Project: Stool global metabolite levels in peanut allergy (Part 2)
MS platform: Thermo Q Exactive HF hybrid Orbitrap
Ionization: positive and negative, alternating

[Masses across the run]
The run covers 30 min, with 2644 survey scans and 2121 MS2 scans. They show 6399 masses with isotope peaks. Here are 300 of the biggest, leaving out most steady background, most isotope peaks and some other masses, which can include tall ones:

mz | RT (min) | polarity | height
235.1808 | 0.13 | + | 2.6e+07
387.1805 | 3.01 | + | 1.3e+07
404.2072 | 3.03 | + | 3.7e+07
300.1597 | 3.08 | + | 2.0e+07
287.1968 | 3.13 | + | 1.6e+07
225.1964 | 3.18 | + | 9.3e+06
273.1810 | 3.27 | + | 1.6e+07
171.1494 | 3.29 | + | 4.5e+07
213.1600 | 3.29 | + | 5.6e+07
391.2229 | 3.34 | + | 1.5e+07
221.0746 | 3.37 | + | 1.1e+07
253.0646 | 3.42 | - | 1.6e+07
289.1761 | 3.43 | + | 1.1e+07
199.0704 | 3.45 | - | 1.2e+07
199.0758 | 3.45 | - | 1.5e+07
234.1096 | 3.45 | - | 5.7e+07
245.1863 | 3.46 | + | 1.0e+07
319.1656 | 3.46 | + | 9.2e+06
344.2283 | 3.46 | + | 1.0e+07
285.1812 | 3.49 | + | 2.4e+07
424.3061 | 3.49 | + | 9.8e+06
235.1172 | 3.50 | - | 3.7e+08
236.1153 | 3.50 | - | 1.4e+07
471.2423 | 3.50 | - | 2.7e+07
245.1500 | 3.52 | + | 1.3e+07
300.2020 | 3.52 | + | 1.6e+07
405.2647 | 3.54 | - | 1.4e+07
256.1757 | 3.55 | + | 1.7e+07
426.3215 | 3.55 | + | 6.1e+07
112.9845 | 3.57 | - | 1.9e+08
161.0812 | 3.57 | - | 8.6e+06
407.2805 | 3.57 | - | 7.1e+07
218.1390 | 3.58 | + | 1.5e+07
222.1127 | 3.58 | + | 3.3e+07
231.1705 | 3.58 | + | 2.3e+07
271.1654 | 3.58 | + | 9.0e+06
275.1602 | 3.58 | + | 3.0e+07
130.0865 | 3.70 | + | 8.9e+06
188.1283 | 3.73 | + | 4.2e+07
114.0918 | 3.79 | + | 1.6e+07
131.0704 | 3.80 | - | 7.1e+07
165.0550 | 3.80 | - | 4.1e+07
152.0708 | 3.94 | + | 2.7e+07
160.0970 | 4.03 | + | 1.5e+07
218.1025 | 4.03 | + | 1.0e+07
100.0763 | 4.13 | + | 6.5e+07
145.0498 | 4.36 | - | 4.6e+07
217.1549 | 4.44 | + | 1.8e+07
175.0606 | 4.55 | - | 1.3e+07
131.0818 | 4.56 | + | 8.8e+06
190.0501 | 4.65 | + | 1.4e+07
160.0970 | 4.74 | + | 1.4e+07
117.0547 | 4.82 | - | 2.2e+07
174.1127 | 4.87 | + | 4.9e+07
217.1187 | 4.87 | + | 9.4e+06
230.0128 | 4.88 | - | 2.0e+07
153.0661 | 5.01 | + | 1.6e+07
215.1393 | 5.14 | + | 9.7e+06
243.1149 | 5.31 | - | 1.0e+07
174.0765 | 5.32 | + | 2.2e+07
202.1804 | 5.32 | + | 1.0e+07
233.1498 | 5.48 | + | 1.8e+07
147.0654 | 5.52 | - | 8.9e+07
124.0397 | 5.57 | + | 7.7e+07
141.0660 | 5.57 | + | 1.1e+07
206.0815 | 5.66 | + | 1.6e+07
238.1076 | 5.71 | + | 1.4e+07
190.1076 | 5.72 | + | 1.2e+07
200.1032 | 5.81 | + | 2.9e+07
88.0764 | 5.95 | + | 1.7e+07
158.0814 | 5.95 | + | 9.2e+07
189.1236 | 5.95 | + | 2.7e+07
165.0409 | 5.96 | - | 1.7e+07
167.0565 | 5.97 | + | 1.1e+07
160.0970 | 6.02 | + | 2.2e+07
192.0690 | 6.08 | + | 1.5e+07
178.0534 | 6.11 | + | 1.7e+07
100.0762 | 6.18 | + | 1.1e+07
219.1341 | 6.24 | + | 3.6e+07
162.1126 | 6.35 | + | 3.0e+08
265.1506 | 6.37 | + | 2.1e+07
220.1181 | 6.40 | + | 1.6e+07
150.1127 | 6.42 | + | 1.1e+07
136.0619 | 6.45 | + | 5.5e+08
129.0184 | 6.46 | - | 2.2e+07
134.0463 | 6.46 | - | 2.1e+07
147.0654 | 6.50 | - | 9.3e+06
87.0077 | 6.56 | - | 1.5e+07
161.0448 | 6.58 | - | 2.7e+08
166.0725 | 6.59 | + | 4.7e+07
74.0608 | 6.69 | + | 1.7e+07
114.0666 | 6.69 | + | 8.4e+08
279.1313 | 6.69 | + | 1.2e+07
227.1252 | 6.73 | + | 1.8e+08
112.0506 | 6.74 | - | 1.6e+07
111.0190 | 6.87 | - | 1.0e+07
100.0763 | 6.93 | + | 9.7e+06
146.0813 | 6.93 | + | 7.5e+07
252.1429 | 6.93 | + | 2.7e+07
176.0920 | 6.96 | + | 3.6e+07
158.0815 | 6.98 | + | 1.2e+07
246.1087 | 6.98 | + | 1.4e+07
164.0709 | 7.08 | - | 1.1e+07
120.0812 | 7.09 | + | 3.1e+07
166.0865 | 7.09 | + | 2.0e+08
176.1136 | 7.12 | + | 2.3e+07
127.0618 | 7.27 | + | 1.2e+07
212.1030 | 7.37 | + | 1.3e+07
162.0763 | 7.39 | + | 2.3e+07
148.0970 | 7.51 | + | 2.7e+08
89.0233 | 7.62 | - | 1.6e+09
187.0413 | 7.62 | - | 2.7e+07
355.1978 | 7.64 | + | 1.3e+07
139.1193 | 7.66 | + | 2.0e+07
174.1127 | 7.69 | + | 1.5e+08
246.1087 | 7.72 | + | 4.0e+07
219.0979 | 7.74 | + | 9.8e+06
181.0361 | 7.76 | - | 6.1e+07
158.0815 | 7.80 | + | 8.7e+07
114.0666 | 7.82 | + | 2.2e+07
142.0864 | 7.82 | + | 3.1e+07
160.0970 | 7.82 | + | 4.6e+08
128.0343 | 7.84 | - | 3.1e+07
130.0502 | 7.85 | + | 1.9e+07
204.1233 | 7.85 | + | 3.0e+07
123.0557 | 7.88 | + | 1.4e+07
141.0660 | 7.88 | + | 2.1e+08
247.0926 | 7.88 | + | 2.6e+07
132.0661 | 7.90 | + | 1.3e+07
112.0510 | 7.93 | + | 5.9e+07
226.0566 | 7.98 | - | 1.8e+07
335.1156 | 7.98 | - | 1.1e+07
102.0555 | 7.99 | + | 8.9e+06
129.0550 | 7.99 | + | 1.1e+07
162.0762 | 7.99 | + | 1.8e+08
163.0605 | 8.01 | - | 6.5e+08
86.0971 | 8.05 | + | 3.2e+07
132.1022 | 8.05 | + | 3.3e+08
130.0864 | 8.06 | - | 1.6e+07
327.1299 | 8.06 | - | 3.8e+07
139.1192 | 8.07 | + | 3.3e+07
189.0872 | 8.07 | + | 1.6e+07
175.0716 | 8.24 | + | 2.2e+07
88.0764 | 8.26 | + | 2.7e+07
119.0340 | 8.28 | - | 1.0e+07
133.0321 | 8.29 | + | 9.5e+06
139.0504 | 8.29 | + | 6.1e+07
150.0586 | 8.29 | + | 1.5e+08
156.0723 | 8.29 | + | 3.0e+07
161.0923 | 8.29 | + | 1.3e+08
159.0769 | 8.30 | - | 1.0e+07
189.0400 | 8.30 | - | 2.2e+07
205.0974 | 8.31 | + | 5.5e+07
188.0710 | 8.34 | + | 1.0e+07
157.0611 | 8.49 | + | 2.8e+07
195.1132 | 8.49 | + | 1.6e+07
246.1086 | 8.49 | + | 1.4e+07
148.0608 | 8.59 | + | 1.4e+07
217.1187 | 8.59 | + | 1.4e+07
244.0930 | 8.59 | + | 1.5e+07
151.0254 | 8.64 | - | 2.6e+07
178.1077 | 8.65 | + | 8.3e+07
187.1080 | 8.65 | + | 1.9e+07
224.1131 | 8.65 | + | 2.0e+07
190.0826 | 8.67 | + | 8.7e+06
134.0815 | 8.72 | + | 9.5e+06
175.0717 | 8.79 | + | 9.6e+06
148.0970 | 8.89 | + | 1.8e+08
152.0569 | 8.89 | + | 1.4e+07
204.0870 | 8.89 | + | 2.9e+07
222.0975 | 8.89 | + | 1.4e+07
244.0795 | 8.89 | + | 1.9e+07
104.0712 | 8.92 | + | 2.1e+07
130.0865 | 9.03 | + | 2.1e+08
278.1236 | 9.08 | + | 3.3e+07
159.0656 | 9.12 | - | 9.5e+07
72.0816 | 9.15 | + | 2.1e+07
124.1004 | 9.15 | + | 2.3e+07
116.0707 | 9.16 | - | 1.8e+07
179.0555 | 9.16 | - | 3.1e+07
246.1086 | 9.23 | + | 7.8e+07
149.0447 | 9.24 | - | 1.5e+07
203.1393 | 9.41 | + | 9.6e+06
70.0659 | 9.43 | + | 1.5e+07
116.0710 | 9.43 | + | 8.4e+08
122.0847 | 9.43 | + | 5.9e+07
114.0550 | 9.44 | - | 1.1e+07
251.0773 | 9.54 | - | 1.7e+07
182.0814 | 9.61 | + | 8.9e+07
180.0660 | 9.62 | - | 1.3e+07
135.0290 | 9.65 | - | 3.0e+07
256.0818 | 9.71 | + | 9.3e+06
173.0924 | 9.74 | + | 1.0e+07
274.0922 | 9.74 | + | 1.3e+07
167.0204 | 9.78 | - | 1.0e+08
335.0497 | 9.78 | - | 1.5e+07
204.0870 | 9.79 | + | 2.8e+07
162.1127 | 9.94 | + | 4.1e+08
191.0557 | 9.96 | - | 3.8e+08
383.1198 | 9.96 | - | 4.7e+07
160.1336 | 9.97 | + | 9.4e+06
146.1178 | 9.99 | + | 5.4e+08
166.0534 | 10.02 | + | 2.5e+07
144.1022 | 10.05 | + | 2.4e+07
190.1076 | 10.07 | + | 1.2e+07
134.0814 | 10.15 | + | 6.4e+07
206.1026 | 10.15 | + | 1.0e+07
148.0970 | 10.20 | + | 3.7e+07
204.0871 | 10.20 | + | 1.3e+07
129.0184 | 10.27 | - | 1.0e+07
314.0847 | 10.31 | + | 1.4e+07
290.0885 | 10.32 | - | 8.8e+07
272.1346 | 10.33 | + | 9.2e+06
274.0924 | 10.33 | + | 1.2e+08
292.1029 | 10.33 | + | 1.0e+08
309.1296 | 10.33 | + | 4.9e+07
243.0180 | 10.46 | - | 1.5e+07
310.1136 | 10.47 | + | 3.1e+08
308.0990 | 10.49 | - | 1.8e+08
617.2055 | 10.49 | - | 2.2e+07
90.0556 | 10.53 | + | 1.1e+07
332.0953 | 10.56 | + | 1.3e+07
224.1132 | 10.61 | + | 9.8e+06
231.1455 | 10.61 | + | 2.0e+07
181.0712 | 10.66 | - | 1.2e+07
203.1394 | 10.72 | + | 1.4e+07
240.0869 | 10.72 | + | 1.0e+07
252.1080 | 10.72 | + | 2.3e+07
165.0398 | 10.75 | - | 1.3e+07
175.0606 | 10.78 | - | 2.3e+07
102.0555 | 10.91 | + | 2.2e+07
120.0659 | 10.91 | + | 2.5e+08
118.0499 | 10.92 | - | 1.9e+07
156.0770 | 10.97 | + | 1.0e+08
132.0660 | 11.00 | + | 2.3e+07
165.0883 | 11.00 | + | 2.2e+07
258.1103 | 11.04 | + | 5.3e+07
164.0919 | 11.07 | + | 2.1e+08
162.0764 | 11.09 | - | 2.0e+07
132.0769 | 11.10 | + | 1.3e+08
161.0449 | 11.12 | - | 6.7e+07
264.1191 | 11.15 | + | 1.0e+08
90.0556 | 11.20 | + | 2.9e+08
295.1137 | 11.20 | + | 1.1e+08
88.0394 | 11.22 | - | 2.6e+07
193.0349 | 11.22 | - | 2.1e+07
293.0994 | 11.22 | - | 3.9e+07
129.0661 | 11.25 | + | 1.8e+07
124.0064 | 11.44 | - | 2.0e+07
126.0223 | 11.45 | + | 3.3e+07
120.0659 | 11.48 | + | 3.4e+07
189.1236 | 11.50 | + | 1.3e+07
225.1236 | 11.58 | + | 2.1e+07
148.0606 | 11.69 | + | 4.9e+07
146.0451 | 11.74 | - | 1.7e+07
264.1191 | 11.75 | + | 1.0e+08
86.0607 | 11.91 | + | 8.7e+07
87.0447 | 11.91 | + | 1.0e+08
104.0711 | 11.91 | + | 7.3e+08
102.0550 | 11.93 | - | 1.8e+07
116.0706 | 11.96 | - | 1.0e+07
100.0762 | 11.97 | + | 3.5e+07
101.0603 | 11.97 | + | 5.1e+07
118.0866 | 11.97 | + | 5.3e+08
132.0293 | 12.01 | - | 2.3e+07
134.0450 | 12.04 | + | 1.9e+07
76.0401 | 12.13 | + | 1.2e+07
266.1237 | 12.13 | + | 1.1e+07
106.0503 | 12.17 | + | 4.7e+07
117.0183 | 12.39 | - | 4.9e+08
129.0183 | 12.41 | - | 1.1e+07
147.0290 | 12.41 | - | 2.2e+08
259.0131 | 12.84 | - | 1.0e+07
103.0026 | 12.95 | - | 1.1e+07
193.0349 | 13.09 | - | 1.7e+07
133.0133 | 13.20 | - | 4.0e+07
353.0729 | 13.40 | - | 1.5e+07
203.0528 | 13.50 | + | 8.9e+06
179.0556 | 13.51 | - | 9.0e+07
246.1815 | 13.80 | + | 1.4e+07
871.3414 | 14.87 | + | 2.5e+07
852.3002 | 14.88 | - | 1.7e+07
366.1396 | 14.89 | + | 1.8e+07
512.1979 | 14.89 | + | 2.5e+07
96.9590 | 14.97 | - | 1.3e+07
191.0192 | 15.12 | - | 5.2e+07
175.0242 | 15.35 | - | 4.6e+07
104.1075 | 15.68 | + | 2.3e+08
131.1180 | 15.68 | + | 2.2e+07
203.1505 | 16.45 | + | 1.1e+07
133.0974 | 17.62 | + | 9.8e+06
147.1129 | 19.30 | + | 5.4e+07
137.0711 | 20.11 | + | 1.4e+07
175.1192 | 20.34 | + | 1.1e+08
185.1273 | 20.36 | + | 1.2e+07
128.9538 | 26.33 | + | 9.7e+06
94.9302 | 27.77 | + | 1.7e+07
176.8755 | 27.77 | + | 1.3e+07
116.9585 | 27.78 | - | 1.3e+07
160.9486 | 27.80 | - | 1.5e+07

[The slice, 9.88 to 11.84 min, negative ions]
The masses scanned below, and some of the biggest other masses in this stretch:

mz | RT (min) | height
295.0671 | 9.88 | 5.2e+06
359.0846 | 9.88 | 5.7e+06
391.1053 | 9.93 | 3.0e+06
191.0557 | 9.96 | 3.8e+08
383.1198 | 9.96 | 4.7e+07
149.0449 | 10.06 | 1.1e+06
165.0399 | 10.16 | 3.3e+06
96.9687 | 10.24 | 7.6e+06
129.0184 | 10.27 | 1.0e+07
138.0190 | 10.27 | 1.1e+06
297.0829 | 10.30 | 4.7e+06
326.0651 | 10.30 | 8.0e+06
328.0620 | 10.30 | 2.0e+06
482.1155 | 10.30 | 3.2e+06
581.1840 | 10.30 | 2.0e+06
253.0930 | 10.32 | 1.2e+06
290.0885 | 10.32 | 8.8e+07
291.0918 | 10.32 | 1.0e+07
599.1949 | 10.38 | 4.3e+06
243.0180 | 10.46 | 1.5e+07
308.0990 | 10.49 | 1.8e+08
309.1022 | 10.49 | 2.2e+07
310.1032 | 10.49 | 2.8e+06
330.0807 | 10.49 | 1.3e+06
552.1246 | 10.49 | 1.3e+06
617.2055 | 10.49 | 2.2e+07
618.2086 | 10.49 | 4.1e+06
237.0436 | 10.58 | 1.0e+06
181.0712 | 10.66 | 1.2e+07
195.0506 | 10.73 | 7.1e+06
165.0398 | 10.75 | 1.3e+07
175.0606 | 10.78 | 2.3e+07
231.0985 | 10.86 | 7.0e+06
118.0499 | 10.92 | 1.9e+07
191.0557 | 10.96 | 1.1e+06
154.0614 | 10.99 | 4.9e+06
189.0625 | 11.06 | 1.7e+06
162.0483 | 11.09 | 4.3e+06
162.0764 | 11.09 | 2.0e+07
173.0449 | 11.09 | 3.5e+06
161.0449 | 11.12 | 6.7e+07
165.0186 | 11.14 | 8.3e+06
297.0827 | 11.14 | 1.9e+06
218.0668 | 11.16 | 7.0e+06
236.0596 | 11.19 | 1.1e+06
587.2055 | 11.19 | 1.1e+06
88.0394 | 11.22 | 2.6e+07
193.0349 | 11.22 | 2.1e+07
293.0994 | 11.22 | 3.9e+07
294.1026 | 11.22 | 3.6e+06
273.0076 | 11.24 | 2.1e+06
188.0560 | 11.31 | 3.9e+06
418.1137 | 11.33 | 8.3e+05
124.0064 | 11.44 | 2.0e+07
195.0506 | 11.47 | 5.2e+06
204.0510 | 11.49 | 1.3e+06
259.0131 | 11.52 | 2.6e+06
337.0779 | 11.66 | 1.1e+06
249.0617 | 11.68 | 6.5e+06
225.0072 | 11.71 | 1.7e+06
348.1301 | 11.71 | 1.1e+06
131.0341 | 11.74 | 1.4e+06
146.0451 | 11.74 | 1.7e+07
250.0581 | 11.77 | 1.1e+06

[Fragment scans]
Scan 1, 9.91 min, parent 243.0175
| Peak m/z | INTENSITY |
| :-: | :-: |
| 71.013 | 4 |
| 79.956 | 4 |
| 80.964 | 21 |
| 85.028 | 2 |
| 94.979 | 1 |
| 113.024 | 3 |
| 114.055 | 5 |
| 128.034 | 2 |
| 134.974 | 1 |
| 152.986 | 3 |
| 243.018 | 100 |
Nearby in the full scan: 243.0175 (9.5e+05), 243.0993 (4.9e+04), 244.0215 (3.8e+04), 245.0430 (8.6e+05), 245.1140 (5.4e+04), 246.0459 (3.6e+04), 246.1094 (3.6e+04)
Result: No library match. No formula scored well. Mass differences fit C6H10O5 to 80.964. Low-mass fragments fit 113.024 C5H5O3-.

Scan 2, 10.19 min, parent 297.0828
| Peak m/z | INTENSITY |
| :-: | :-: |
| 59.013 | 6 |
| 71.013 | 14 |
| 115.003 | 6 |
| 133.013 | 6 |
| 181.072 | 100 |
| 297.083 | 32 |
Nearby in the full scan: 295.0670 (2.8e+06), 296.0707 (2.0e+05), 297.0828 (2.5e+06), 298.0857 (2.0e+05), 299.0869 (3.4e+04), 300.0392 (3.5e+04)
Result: Best ion formula, uncertain: C10H17O10-. Another ion of the same compound would help confirm this. (p = 0.63).
Peaks:
m/z 133.013 C4H5O5-
m/z 181.072 C6H13O6-
m/z 297.083 C10H17O10- precursor

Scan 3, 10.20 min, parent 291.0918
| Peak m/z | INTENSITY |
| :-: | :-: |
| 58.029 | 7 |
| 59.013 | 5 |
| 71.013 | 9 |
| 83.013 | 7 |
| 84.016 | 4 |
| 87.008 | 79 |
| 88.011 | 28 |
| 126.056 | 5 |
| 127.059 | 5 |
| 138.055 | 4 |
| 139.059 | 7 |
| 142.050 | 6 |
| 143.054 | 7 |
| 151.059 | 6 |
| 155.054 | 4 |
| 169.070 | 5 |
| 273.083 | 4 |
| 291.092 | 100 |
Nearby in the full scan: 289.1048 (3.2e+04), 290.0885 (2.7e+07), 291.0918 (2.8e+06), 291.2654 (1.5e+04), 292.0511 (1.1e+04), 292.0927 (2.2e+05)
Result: Best ion formula, uncertain: C11H16NO8-. What was isolated is the M+1 isotope of that ion.

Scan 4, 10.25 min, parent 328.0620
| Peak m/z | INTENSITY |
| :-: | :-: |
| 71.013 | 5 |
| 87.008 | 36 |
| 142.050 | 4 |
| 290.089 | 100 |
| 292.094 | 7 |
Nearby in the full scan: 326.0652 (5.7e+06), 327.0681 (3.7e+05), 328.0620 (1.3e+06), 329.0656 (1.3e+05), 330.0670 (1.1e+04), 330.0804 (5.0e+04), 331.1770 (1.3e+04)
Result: Ion C11H17ClNO8-, likely [M+Cl]- of C11H17NO8; structure open. What was isolated is the M+2 isotope of that ion. (p = 0.85)

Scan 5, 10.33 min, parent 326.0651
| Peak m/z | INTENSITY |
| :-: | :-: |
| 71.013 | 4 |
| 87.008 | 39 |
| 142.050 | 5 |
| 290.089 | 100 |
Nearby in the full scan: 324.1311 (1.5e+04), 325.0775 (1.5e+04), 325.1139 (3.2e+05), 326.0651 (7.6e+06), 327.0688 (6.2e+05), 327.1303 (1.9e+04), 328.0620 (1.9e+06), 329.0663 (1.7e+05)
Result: Ion C11H17ClNO8-, likely [M+Cl]- of C11H17NO8; structure open. (p = 0.92).
Structure candidates for C11H17NO8 [M+Cl]-, most likely first:
5-N-Acetyl-2-deoxy-2,3-didehydro-neuraminic acid, CC(=O)NC1C(O)C=C(C(=O)O)OC1C(O)C(O)CO, p=0.47
N-acetyl-2,7-anhydro-alpha-neuraminic acid, CC(=O)NC1C(O)CC2(C(=O)O)OC(C(O)CO)C1O2, p=0.13
CC(=O)NC1C2CC(O)(C(=O)O)OC1C(O)C(CO)O2, p=0.07
CC(=O)NC1C(O)CC2(O)OC1C(C(O)CO)OC2=O, p=0.04
other, p=0.29
Peaks:
m/z 142.050 C6H8NO3-
m/z 290.089 C11H16NO8- (HCl lost)

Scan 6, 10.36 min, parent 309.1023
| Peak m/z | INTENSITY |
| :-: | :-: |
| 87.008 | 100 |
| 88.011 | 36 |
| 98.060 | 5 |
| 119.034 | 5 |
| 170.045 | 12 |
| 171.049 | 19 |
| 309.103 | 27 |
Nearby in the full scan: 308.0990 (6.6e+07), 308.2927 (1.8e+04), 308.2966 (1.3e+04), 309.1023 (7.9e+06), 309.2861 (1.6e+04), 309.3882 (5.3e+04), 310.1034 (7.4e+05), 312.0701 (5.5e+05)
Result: Composition C11H18NO9-; not identified further. What was isolated is the M+1 isotope of that ion.

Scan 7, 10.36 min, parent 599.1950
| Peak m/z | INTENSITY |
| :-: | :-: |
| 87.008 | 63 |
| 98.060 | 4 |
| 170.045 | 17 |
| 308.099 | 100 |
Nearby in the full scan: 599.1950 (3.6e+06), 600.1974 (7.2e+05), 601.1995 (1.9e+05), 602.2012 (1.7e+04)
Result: [M-H]- of C22H36N2O17; a weak lead is alpha-Neu5Ac-(2->8)-Neu5Ac, CC(=O)NC1C(O)CC(OC(CO)C(O)C2OC(O)(C(=O)O)CC(O)C2NC(C)=O)(C(=O)O)OC1C(O)C(O)CO or something close to it. (p = 0.51). Class: Organooxygen compounds.
Structure candidates for C22H36N2O17 [M-H]-, most likely first:
alpha-Neu5Ac-(2->8)-Neu5Ac, CC(=O)NC1C(O)CC(OC(CO)C(O)C2OC(O)(C(=O)O)CC(O)C2NC(C)=O)(C(=O)O)OC1C(O)C(O)CO, p=0.42
alpha-NeuNAc-(2->9)-NeuNAc, CC(=O)NC1C(O)CC(O)(C(=O)O)OC1C(O)C(O)COC1(C(=O)O)CC(O)C(NC(C)=O)C(C(O)C(O)CO)O1, p=0.20
other, p=0.38
Peaks:
m/z 170.045 C7H8NO4-
m/z 308.099 C11H18NO9-

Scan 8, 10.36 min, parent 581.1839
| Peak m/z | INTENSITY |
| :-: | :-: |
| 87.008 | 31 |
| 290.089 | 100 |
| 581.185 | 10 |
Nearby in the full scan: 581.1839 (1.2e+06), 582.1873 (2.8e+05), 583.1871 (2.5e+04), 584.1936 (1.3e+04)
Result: Comes out with scan 5, and the two masses fit one molecule, C11H17NO8, as [M+Cl]- there and [2M-H]- here. The ion is then C22H33N2O16-.
Peaks:
m/z 290.089 C11H16NO8-
m/z 581.185 C22H33N2O16- precursor

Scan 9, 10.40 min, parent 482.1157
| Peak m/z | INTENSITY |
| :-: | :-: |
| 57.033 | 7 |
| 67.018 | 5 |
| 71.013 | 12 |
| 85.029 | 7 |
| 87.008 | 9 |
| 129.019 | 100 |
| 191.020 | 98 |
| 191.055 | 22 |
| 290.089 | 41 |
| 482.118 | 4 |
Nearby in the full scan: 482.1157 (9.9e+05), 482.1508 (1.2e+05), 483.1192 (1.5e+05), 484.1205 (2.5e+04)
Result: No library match. Formula candidates: C25H19F3N3O2S- 0.55. The first would be C25H20F3N3O2S as [M-H]-.

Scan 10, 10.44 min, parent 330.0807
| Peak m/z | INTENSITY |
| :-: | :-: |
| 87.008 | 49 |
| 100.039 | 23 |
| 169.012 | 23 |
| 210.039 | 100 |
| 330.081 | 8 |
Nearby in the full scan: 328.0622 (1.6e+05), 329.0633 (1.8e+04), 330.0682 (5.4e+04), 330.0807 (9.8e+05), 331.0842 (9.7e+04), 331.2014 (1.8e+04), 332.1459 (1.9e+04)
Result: [M+Na-2H]- of C11H19NO9, probably N-acetylneuraminate, CC(=O)NC1C(O)CC(O)(C(=O)O)OC1C(O)C(O)CO. (p = 0.75). Class: Organooxygen compounds. Another ion of the same compound would help confirm this.
Peaks:
m/z 169.012 C5H6NaO5-
m/z 210.039 C7H9NNaO5-
m/z 330.081 C11H17NNaO9- precursor

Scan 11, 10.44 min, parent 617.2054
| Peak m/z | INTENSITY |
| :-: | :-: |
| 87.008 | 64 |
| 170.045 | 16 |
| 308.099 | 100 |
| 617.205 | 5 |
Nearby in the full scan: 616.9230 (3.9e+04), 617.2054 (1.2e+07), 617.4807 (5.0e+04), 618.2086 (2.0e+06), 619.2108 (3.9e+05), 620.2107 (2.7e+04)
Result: Elutes with scan 10, and together they fit one molecule, C11H19NO9, as [M+Na-2H]- there and [2M-H]- here. The ion is then C22H37N2O18-.
Peaks:
m/z 170.045 C7H8NO4-
m/z 308.099 C11H18NO9-
m/z 617.205 C22H37N2O18- precursor

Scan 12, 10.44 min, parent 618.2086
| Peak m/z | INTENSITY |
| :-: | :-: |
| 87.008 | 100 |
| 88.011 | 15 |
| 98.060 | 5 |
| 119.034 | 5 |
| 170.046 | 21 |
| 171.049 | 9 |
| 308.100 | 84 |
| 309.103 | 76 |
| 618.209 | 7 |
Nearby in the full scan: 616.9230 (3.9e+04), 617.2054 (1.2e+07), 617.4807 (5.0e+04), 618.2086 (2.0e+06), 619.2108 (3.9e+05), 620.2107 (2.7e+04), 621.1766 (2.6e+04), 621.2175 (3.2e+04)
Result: Composition C22H37N2O18-; not identified further. What was isolated is the M+1 isotope of that ion. (p = 0.97)

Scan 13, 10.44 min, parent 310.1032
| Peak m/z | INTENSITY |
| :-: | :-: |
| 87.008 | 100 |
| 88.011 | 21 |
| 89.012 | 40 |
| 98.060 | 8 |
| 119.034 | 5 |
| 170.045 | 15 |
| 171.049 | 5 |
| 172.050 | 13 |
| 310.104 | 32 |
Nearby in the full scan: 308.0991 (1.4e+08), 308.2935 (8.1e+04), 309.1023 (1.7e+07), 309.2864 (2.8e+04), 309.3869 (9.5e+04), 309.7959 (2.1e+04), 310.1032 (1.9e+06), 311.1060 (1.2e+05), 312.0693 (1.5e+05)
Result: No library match. Formula candidates: C13H16N3O6- 0.20.

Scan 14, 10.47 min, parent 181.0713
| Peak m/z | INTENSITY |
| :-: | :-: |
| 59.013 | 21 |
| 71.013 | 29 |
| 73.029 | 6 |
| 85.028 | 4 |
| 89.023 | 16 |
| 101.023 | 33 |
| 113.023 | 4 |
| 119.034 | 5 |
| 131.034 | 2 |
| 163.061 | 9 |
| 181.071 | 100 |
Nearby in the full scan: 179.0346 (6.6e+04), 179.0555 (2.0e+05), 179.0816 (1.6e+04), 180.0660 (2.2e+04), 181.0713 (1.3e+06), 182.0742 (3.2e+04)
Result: Best ion formula, uncertain: C6H13O6-. The call may need more than this one scan.

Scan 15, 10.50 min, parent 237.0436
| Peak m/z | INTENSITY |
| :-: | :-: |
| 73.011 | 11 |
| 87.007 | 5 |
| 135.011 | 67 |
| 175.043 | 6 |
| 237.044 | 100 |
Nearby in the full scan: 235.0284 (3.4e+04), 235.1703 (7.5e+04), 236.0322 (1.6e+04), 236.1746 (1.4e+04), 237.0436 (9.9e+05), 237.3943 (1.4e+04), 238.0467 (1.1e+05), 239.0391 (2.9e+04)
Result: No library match. Formula candidates: C10H10N2O3P- 0.17.

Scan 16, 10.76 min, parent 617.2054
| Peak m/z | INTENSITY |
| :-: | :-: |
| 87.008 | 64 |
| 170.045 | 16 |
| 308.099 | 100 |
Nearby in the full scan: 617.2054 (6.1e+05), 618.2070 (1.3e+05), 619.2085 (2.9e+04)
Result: This mass peaks at the same time as that of scan 10, and the two masses fit one molecule, C11H19NO9, as [M+Na-2H]- there and [2M-H]- here. From this scan alone: The ion at 308.099 would be the monomer if this is a proton-bound dimer. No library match. Formula candidates: C33H34FN4O3S2- 0.11.

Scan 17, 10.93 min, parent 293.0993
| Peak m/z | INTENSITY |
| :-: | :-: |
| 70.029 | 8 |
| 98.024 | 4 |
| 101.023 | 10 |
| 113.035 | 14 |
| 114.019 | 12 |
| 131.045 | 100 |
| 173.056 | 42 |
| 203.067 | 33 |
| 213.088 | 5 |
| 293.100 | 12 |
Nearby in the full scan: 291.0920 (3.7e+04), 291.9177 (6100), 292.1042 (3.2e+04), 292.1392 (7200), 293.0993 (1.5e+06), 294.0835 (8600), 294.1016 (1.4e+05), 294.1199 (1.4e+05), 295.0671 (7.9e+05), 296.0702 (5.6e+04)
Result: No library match. Formula candidates: C11H13N6O4- 0.34. Mass differences fit C6H10O5 to 131.045, C6H12O6 to 113.035. Low-mass fragments fit 173.056 C6H9N2O4-.

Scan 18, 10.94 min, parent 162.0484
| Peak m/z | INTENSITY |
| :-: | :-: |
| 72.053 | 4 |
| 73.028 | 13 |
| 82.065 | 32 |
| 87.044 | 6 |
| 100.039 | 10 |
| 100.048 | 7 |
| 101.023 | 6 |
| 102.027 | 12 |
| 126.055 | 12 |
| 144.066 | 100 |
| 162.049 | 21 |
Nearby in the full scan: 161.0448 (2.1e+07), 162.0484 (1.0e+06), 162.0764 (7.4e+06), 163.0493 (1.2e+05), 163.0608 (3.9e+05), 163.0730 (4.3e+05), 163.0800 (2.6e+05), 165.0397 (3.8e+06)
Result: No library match. No formula scored well. The spectrum may be mixed.

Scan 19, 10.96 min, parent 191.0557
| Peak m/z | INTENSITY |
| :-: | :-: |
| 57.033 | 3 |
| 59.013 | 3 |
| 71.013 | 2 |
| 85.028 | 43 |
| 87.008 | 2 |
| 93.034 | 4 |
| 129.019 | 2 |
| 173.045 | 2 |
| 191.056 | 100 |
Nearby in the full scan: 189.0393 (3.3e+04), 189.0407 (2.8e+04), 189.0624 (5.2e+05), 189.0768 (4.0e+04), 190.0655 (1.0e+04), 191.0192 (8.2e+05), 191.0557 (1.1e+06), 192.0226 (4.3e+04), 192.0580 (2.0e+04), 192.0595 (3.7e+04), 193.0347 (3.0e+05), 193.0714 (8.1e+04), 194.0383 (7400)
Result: Best ion formula, uncertain: C7H11O6-. A better scan would help confirm this.

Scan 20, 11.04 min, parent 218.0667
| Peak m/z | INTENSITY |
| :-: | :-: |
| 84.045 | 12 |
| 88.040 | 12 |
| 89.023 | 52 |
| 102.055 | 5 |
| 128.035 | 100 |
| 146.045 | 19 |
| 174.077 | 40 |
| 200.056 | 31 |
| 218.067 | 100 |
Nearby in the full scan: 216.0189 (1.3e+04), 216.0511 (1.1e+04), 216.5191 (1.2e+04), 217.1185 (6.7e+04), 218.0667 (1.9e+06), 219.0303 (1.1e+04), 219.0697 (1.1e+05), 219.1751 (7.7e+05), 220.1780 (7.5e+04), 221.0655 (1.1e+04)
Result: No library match. No formula scored well. Mass differences fit H2O to 200.056, CO2 to 174.077, C5H7NO3 to 89.023. Low-mass fragments fit 88.040 C3H6NO2-.

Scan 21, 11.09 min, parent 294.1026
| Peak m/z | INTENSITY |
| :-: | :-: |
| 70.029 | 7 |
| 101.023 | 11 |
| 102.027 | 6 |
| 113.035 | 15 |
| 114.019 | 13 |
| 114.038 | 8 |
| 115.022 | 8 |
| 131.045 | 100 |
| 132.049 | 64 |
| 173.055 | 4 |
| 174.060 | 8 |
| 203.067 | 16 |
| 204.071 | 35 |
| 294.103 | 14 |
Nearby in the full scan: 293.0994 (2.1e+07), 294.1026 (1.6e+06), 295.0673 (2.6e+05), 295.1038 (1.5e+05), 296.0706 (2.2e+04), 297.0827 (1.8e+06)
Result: Composition C10H17N2O8-; not identified further. What was isolated is the M+1 isotope of that ion.

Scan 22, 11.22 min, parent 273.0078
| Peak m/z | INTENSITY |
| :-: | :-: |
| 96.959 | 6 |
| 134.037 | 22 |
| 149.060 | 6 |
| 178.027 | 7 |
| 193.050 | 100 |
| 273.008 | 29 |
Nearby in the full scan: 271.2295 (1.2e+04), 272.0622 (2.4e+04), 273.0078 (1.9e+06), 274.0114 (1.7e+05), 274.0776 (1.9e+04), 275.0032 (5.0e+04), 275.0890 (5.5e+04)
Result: [M-H]- of C10H10O7S; best candidate, uncertain: ferulic acid 4-sulfate, COc1cc(C=CC(=O)O)ccc1OS(=O)(=O)O. (p = 0.54). Class: Cinnamic acids and derivatives.
Structure candidates for C10H10O7S [M-H]-, most likely first:
ferulic acid 4-sulfate, COc1cc(C=CC(=O)O)ccc1OS(=O)(=O)O, p=0.54
Isoferulic acid 3-sulfate, COc1ccc(C=CC(=O)O)cc1OS(=O)(=O)O, p=0.09
other, p=0.37
Peaks:
m/z 134.037 C8H6O2-•
m/z 193.050 C10H9O4- (SO3 lost)
m/z 273.008 C10H9O7S- precursor

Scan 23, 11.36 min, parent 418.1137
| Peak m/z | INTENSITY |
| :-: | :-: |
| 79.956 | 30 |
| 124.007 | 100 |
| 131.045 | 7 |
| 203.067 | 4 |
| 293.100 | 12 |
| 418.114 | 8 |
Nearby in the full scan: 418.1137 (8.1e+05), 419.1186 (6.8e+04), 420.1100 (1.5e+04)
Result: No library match. No formula scored well.

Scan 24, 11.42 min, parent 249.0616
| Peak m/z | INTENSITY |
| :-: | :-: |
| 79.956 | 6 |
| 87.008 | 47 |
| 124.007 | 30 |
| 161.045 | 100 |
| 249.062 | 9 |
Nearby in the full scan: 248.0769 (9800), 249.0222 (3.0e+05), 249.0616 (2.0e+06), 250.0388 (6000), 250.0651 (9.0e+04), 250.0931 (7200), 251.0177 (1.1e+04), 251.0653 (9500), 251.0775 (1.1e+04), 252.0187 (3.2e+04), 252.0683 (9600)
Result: Composition C9H13O8-; not identified further. (p = 0.95).
Peaks:
m/z 161.045 C6H9O5- (C3H4O3 lost)
m/z 249.062 C9H13O8- precursor

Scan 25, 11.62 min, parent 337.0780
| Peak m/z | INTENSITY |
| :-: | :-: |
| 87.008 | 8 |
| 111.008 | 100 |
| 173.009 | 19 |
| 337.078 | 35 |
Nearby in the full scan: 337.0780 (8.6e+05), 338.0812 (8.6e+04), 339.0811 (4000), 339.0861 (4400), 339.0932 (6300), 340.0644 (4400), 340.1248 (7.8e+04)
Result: Ion C12H17O11-, likely [M-H]- of C12H18O11; structure open.

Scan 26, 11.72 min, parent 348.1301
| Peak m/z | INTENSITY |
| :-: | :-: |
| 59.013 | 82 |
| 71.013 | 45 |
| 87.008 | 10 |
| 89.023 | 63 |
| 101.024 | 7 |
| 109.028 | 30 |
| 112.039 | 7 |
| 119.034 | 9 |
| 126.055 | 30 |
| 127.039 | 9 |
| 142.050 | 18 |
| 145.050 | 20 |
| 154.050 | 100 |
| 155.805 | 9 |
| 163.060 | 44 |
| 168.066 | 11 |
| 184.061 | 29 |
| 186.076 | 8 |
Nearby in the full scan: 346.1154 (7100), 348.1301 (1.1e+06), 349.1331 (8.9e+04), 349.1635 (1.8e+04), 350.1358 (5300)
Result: Composition C14H22NO9-; not identified further.

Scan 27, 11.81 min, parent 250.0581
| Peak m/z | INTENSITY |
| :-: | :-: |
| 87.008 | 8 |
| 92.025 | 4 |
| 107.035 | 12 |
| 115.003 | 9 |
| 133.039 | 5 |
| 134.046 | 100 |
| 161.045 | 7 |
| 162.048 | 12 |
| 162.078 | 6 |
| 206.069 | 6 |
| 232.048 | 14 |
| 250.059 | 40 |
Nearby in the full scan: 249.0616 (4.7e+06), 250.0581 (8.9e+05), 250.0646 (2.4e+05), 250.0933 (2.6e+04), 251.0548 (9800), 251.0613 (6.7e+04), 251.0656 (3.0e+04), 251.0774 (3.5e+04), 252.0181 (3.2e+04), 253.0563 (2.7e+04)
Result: Composition C9H8N5O4-; not identified further.

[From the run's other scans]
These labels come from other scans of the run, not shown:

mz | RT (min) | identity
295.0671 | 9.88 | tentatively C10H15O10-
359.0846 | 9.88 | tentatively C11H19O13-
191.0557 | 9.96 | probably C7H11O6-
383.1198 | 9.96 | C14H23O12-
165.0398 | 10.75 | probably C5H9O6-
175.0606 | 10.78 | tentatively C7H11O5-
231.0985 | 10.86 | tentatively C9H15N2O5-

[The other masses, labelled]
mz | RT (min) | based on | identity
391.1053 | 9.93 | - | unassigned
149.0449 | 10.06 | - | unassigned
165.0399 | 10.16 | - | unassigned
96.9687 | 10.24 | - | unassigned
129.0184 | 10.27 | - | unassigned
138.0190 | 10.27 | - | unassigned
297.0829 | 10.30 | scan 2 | tentatively C10H17O10-
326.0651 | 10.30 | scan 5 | probably C11H17NO8 [M+Cl]-
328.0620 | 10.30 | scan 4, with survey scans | probably an isotope peak of 326.0651
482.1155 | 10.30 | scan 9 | unassigned
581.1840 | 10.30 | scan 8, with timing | probably [2M-H]- of the molecule that gives 326.0651 (C11H17NO8)
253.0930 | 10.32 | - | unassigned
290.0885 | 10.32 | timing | probably [M-H]- of the molecule that gives 326.0651 (C11H17NO8)
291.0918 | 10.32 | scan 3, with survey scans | probably an isotope peak of 290.0885
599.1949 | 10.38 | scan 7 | tentatively alpha-Neu5Ac-(2->8)-Neu5Ac or an isomer, C22H36N2O17 [M-H]-
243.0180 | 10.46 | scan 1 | unassigned
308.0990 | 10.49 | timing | probably [M-H]- of the molecule that gives 330.0807 (likely N-acetylneuraminate)
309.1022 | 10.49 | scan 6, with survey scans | probably an isotope peak of 308.0990
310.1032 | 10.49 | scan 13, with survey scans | probably an isotope peak of 308.0990
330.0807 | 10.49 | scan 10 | likely N-acetylneuraminate, C11H19NO9 [M+Na-2H]-
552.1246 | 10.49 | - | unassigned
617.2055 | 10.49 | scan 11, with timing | probably [2M-H]- of the molecule that gives 330.0807 (likely N-acetylneuraminate)
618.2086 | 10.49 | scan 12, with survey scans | probably an isotope peak of 617.2055
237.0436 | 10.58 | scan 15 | unassigned
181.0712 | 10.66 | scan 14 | tentatively C6H13O6-
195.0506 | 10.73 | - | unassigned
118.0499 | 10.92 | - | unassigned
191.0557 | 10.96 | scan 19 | tentatively C7H11O6-
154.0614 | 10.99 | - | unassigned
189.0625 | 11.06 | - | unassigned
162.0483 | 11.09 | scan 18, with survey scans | probably an isotope peak of 161.0449
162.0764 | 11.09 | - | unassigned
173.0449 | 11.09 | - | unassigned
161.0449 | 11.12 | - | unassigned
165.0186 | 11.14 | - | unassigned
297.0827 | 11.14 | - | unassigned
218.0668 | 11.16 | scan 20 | unassigned
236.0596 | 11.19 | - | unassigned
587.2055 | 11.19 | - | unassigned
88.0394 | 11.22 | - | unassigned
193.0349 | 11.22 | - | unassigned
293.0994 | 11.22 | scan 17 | unassigned
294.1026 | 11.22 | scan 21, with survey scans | probably an isotope peak of 293.0994
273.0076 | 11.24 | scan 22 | tentatively ferulic acid 4-sulfate, C10H10O7S [M-H]-
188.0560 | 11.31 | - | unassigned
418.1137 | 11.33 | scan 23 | unassigned
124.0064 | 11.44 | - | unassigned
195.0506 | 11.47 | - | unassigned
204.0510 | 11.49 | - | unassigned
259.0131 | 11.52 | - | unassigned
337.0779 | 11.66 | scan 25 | probably C12H18O11 [M-H]-
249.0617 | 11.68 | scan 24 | C9H13O8-
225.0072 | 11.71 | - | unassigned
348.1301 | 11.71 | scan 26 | probably C14H22NO9-
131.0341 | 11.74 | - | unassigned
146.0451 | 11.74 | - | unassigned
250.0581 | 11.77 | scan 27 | probably C9H8N5O4-

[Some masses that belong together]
- At 10.30 min, 3 masses probably come from one molecule, C11H17NO8: 326.0651 [M+Cl]-, 290.0885 [M-H]- and 581.1840 [2M-H]-.
- At 10.49 min, 3 masses probably come from one molecule, likely N-acetylneuraminate (C11H19NO9): 330.0807 [M+Na-2H]-, 308.0990 [M-H]- and 617.2055 [2M-H]-.